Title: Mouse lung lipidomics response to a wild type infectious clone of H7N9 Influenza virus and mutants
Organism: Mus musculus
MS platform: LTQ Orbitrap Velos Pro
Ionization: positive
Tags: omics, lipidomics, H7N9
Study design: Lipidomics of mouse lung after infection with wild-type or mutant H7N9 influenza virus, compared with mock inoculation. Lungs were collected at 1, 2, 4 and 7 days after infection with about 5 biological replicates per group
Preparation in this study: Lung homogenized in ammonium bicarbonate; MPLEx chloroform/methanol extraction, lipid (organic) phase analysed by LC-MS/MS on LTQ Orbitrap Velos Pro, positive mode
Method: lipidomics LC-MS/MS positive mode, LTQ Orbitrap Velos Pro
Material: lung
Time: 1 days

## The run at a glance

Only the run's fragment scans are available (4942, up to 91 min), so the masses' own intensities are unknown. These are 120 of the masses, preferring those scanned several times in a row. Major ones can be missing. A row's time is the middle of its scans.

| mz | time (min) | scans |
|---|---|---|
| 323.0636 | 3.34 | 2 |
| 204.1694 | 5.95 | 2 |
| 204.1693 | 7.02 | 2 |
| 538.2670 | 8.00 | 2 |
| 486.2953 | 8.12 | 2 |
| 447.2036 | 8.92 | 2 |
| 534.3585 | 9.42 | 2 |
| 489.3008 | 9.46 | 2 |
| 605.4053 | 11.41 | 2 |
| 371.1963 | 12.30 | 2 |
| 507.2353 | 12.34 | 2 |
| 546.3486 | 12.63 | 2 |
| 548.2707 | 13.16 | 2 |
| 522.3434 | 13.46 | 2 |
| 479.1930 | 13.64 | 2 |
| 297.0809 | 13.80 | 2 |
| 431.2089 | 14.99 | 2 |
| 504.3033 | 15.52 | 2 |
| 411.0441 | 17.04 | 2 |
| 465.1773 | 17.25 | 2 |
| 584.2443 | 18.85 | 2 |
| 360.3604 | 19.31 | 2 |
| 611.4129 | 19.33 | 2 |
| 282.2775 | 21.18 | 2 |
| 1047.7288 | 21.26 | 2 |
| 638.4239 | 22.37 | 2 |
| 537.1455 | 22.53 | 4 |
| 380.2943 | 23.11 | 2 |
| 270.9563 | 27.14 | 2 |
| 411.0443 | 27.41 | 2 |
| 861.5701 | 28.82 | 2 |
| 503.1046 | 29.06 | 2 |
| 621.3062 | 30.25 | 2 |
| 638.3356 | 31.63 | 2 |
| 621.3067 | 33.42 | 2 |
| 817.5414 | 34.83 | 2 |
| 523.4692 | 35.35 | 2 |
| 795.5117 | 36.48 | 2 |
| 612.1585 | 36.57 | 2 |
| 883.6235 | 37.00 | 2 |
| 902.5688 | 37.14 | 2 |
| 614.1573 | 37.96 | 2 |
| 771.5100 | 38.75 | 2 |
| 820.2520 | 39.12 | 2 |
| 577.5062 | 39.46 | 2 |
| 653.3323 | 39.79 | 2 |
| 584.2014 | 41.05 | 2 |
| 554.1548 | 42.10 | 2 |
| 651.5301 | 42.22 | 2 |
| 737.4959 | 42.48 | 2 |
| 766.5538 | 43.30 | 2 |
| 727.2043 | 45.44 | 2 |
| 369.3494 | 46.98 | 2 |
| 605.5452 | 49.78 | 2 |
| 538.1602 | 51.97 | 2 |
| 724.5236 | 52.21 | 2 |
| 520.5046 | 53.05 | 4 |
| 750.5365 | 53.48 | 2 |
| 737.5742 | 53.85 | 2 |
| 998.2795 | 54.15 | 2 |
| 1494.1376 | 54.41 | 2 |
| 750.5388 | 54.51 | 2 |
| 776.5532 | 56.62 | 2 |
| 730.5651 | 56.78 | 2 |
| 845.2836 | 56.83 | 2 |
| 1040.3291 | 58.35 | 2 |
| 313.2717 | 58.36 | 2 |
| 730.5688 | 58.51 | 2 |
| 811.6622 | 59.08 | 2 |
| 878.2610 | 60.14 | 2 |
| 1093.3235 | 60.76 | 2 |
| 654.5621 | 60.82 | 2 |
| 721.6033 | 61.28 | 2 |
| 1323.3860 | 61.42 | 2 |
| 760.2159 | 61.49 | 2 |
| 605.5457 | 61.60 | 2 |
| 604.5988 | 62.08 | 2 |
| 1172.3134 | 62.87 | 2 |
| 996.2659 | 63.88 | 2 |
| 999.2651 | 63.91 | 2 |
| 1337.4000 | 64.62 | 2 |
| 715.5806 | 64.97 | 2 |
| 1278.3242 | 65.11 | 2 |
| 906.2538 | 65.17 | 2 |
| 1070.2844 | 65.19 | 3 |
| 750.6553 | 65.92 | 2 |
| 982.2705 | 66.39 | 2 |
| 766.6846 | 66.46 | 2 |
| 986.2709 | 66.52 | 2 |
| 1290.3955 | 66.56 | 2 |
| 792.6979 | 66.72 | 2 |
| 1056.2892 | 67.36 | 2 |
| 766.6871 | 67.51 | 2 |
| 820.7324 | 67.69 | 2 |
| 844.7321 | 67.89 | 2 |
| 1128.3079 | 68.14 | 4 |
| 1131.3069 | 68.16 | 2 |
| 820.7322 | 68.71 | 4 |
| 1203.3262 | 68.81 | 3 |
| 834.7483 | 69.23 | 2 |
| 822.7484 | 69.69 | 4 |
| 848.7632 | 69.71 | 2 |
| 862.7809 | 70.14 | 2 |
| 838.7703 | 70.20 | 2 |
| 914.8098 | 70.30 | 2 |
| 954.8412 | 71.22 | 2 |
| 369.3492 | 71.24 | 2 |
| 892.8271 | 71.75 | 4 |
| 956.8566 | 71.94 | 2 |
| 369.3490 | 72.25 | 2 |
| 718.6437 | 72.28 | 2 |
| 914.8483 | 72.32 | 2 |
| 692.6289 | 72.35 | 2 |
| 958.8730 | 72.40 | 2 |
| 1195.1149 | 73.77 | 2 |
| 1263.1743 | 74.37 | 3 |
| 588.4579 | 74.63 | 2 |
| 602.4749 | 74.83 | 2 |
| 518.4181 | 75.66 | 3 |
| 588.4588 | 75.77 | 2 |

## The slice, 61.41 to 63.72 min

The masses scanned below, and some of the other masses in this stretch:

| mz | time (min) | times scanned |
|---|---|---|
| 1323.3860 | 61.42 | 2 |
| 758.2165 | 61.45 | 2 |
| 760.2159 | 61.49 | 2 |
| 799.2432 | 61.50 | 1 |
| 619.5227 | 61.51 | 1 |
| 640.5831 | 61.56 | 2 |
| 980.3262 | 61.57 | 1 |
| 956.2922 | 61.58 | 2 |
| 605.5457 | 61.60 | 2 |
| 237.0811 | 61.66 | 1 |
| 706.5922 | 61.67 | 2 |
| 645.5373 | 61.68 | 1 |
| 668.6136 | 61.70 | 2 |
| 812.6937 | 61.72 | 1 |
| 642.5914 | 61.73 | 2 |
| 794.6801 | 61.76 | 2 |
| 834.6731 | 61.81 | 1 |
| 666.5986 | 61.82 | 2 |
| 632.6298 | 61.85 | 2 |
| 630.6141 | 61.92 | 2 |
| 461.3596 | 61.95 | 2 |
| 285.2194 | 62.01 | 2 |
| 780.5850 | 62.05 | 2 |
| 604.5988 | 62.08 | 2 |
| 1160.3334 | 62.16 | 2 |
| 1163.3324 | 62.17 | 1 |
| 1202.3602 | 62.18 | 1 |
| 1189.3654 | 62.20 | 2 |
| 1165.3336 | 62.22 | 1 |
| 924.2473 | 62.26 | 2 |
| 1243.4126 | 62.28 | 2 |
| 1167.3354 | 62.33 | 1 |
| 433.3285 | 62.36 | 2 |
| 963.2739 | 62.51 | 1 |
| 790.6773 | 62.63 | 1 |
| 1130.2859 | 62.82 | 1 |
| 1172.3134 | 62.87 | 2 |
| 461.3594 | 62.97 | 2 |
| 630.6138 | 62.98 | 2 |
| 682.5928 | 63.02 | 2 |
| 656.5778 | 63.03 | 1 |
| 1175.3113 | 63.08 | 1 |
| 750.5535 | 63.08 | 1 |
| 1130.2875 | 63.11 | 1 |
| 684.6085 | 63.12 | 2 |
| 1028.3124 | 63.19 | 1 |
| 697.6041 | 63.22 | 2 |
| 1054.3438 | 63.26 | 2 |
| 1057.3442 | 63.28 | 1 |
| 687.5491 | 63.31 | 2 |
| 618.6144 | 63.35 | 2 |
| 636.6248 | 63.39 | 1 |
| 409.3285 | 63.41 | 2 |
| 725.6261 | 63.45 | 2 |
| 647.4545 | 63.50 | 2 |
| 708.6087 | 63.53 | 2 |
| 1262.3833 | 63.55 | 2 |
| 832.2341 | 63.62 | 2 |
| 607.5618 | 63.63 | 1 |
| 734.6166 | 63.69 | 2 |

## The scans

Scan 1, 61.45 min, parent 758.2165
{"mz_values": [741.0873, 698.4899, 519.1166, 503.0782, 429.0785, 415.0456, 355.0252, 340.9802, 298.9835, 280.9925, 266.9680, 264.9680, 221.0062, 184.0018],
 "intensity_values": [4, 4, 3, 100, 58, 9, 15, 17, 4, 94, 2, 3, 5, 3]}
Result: Likely siloxane background ion. A better scan would help confirm this.

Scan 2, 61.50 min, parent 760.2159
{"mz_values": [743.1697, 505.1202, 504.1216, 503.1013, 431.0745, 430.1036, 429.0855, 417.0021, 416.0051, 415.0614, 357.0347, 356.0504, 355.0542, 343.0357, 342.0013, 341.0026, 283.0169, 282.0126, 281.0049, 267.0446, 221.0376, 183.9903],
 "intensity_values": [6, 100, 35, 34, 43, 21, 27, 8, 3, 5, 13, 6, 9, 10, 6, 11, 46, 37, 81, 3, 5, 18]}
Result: Likely siloxane background ion. A better scan would help confirm this.

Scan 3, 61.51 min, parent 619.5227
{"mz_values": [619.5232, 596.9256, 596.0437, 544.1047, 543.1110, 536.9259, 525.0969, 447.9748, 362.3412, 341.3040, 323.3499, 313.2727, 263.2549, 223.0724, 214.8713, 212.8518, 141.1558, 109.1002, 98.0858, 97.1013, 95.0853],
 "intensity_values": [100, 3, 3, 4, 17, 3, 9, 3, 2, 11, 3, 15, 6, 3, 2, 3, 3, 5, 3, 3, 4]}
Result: The ion is C37H72NaO5+.

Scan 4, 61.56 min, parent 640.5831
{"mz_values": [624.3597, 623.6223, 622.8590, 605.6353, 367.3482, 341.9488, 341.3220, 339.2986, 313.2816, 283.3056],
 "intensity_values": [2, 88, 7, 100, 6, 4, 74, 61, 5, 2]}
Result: Best ion formula, uncertain: C39H78NO5+. Some main peaks are unassigned, so the spectrum may be mixed.

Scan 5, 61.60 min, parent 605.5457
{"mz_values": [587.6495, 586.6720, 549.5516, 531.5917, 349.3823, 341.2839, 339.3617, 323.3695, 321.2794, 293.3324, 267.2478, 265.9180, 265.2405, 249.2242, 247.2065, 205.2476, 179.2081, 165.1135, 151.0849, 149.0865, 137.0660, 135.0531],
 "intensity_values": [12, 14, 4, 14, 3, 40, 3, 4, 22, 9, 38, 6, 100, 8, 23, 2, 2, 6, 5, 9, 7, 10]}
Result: The ion is C39H73O4+. A better scan would help confirm this.

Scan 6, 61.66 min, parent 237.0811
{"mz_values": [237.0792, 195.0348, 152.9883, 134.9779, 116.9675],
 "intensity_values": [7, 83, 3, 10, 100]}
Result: Likely inorganic or metal-containing ion.

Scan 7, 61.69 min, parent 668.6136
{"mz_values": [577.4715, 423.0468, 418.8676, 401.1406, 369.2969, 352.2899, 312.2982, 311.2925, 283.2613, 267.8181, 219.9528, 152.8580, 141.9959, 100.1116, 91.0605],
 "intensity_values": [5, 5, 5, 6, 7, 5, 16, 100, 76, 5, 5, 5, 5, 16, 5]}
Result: Best ion formula, uncertain: C41H82NO5+.
Assigned peaks: 283.2613: C18H35O2+; 311.2925: C20H39O2+; 369.2969: C22H41O4+

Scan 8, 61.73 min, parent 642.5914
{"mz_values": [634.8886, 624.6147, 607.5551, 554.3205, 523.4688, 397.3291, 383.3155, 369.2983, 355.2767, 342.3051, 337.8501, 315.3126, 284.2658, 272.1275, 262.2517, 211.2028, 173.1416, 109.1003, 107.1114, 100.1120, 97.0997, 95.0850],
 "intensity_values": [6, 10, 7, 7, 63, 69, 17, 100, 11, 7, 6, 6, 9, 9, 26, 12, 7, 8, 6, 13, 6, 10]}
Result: Small ions: 109.1003 C8H13+, 100.1120 C6H14N+, 95.0850 C7H11+. No formula scored well. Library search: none.

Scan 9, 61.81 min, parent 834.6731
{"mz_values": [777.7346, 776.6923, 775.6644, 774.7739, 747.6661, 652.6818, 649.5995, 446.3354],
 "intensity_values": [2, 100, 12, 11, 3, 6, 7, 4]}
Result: Best ion formula, uncertain: C48H93NNaO8+. Another ion of the same compound would help confirm this.

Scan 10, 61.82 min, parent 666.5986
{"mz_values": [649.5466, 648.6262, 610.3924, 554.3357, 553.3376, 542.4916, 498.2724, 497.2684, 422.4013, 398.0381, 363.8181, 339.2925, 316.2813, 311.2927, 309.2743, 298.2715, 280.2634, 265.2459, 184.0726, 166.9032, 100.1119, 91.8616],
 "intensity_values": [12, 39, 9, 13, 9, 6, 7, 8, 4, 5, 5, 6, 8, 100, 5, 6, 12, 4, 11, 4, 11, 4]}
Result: Best ion formula, uncertain: C41H80NO5+.
Assigned peaks: 280.2634: C18H34NO+; 298.2715: C18H36NO2+; 311.2927: C20H39O2+

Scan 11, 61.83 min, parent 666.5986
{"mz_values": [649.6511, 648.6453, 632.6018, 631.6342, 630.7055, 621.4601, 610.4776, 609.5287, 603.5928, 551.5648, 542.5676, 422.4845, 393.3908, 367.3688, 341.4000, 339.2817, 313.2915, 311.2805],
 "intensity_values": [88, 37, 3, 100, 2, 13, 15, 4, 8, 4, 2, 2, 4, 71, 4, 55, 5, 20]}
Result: Best ion formula, uncertain: C41H80NO5+. Some main peaks are unassigned, so the spectrum may be mixed.

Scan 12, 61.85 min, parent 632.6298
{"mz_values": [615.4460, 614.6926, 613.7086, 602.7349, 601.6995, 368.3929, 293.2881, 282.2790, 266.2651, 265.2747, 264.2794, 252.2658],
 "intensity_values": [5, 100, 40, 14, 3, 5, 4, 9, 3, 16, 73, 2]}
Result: The ion is C42H82NO2+. A better scan would help confirm this. Some main peaks are unassigned, so the spectrum may be mixed.

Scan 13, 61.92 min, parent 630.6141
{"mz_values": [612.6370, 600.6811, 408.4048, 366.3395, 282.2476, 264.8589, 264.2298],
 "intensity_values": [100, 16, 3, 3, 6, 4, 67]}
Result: Best ion formula, uncertain: C42H80NO2+. A better scan would help confirm this. Some main peaks are unassigned, so the spectrum may be mixed.

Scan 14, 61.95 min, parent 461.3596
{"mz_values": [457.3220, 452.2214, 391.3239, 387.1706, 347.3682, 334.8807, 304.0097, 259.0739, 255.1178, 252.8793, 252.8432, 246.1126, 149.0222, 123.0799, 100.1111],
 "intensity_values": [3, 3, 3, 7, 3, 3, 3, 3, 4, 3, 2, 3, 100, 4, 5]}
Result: Ion C29H49O4+, likely [M+H]+ of C29H48O4; structure open.
Assigned peaks: 149.0222: C8H5O3+
Chance of each structure for C29H48O4 [M+H]+: 16% 1-O-decyl 2-O-undecyl benzene-1,2-dicarboxylate, CCCCCCCCCCCOC(=O)c1ccccc1C(=O)OCCCCCCCCCC; 10% 2-henicosoxycarbonylbenzoic acid, CCCCCCCCCCCCCCCCCCCCCOC(=O)c1ccccc1C(=O)O; 3% 2-O-heptan-2-yl 1-O-tetradecyl benzene-1,2-dicarboxylate, CCCCCCCCCCCCCCOC(=O)c1ccccc1C(=O)OC(C)CCCCC; 71% not listed

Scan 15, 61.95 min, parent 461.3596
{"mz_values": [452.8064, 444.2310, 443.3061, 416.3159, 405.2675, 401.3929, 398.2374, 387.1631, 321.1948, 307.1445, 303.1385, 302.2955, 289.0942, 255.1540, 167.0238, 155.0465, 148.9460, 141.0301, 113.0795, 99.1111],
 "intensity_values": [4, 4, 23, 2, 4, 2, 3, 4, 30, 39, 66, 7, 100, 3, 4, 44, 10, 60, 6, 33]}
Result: The ion is C29H49O4+. A better scan would help confirm this. Some main peaks are unassigned, so the spectrum may be mixed.

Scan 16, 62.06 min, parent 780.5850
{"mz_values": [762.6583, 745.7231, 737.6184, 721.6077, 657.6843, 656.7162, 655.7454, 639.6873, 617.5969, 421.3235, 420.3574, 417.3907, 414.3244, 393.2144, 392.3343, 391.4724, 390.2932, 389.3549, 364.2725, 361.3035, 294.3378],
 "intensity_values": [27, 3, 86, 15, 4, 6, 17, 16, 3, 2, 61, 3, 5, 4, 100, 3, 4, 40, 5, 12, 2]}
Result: Best ion formula, uncertain: C45H83NO7P+.

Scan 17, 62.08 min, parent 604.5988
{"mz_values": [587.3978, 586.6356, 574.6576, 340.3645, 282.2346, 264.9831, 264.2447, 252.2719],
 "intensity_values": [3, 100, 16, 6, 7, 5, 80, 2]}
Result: The ion is C40H78NO2+. A better scan would help confirm this. Some main peaks are unassigned, so the spectrum may be mixed.

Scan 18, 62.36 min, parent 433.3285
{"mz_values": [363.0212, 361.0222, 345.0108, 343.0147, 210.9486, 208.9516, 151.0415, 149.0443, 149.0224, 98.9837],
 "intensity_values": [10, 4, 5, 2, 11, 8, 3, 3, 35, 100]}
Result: Best ion formula, uncertain: C27H45O4+. Some main peaks are unassigned, so the spectrum may be mixed.

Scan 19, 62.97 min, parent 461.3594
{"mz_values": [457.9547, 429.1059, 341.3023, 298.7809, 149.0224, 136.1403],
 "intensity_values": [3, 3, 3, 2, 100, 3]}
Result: Best ion formula, uncertain: C29H49O4+.
Assigned peaks: 149.0224: C8H5O3+
Chance of each structure for C29H48O4 [M+H]+: 22% 1-O-decyl 2-O-undecyl benzene-1,2-dicarboxylate, CCCCCCCCCCCOC(=O)c1ccccc1C(=O)OCCCCCCCCCC; 8% 1-O-decyl 2-O-(9-methyldecyl) benzene-1,2-dicarboxylate, CCCCCCCCCCOC(=O)c1ccccc1C(=O)OCCCCCCCCC(C)C; 5% CCCCCCCCCCCCCCOC(=O)c1ccccc1C(=O)OC(C)CCC(C)C; 5% 2-O-(8-methylnonyl) 1-O-undecyl benzene-1,2-dicarboxylate, CCCCCCCCCCCOC(=O)c1ccccc1C(=O)OCCCCCCCC(C)C; 3% 1-O-butyl 2-O-heptadecyl benzene-1,2-dicarboxylate, CCCCCCCCCCCCCCCCCOC(=O)c1ccccc1C(=O)OCCCC; 57% not listed

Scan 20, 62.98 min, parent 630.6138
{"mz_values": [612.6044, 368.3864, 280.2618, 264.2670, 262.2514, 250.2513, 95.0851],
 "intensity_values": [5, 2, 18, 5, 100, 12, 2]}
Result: Tentatively the lipid Cer 42:2;O2 (C42H81NO3, [M+H-H2O]+).
Assigned peaks: 250.2513: C17H32N+; 262.2514: C18H32N+; 264.2670: C18H34N+; 280.2618: C18H34NO+; 612.6044: C42H78NO+

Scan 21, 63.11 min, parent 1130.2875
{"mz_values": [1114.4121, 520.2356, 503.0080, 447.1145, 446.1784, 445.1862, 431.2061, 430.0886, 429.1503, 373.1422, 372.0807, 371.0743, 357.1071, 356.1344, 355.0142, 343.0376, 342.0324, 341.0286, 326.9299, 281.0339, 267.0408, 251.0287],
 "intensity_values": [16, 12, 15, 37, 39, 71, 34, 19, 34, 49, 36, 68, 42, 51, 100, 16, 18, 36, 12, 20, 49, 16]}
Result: Likely siloxane background ion. A better scan would help confirm this.

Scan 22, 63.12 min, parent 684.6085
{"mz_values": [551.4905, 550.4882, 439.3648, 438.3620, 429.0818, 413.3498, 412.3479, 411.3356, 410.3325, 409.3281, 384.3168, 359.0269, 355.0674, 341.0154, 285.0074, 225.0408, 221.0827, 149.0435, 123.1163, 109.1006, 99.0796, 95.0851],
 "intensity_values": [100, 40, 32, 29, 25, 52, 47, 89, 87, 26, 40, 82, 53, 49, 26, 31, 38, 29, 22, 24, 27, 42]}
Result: The ion is C41H82NO6+.

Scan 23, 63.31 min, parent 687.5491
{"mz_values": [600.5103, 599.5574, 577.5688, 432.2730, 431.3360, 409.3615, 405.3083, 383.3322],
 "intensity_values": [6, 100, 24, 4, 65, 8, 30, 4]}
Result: Ion C41H76NaO6+, likely [M+Na]+ of C41H76O6; structure open. Likely class: Glycerolipids. A better scan would help confirm this.
Assigned peaks: 409.3615: C24H50NaO3+; 431.3360: C24H47O6+; 599.5574: C37H75O5+

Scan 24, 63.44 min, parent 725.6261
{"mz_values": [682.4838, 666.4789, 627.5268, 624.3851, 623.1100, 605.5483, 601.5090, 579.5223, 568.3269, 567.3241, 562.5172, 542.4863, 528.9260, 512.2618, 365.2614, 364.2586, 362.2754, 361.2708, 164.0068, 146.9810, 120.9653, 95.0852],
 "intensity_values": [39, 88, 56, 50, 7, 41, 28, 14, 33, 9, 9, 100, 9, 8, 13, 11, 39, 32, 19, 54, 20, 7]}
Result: Small ions: 95.0852 C7H11+. No formula scored well. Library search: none.

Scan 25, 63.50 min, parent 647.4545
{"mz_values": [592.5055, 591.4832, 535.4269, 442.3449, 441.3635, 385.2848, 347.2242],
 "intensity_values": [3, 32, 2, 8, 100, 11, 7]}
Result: Tentatively Irgafos 168, CC(C)(C)c1ccc(OP(Oc2ccc(C(C)(C)C)cc2C(C)(C)C)Oc2ccc(C(C)(C)C)cc2C(C)(C)C)c(C(C)(C)C)c1 (C42H63O3P, [M+H]+). Likely class: Benzene and substituted derivatives. A better scan would help confirm this.
Assigned peaks: 385.2848: C22H42O3P+
Chance of each structure for C42H63O3P [M+H]+: 57% Irgafos 168, CC(C)(C)c1ccc(OP(Oc2ccc(C(C)(C)C)cc2C(C)(C)C)Oc2ccc(C(C)(C)C)cc2C(C)(C)C)c(C(C)(C)C)c1; 6% tris(3,5-ditert-butylphenyl) phosphite, CC(C)(C)c1cc(OP(Oc2cc(C(C)(C)C)cc(C(C)(C)C)c2)Oc2cc(C(C)(C)C)cc(C(C)(C)C)c2)cc(C(C)(C)C)c1; 37% not listed

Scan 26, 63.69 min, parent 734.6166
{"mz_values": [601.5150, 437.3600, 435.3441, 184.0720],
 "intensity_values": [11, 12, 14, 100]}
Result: Candidate ion formulas, none certain: C45H85NO4P+, score 0.34. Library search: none.

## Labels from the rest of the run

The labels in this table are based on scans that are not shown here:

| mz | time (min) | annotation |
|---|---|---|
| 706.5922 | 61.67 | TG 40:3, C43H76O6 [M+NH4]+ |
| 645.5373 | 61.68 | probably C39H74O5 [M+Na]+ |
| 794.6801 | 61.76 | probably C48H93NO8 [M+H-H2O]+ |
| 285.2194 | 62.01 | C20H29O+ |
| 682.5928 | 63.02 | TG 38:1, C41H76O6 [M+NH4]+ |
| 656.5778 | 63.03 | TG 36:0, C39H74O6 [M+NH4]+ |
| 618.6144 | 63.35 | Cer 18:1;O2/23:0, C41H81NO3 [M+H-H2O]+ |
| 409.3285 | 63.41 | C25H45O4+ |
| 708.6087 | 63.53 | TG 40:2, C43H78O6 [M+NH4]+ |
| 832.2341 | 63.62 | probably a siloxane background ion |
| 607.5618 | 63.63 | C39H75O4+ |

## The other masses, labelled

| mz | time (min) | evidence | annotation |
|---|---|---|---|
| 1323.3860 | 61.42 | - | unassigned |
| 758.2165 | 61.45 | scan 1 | probably a siloxane background ion |
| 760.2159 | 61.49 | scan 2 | probably a siloxane background ion |
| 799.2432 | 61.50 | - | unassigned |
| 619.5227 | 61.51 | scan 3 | probably C37H72NaO5+ |
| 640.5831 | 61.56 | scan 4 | tentatively C39H78NO5+ (the spectrum may be mixed) |
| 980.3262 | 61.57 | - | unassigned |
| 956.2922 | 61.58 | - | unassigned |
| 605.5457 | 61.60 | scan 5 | probably C39H73O4+ |
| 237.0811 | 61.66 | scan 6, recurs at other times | probably an inorganic or metal-containing ion (perhaps background, or a peak's tail) |
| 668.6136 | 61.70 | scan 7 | tentatively C41H82NO5+ |
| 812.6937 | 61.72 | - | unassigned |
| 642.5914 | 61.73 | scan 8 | unassigned |
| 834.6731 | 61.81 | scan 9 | tentatively C48H93NNaO8+ |
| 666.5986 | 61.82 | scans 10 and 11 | tentatively C41H80NO5+ |
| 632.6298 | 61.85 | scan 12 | probably C42H82NO2+ (the spectrum may be mixed) |
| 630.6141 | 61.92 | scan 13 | tentatively C42H80NO2+ (the spectrum may be mixed) |
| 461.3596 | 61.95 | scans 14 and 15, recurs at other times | probably C29H48O4 [M+H]+ (perhaps background, or a peak's tail) |
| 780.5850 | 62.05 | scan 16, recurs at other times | tentatively C45H83NO7P+ (perhaps background, or a peak's tail) |
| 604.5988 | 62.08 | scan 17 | probably C40H78NO2+ (the spectrum may be mixed) |
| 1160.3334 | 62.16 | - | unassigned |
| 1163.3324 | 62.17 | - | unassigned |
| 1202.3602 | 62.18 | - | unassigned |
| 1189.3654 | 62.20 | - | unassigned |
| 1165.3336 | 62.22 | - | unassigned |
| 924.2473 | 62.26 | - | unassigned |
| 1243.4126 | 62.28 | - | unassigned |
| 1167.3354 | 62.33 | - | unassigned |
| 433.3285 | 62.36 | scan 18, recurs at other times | tentatively C27H45O4+ (the spectrum may be mixed) (perhaps background, or a peak's tail) |
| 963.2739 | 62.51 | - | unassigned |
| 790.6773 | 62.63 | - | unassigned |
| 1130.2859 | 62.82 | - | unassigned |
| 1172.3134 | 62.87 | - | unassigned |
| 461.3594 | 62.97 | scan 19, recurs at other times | tentatively C29H49O4+ (perhaps background, or a peak's tail) |
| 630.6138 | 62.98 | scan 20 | tentatively Cer 42:2;O2, C42H81NO3 [M+H-H2O]+ |
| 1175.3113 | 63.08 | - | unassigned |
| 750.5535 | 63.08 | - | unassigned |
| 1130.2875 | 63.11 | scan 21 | probably a siloxane background ion |
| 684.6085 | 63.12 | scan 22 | probably C41H82NO6+ |
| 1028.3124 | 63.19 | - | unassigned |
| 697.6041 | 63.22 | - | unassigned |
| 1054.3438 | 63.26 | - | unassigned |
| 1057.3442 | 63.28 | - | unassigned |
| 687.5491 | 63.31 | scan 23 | probably C41H76O6 [M+Na]+ |
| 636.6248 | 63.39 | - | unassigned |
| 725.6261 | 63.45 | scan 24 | unassigned |
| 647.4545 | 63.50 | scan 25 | tentatively Irgafos 168, C42H63O3P [M+H]+, usually a lab contaminant |
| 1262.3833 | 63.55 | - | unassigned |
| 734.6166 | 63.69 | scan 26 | unassigned |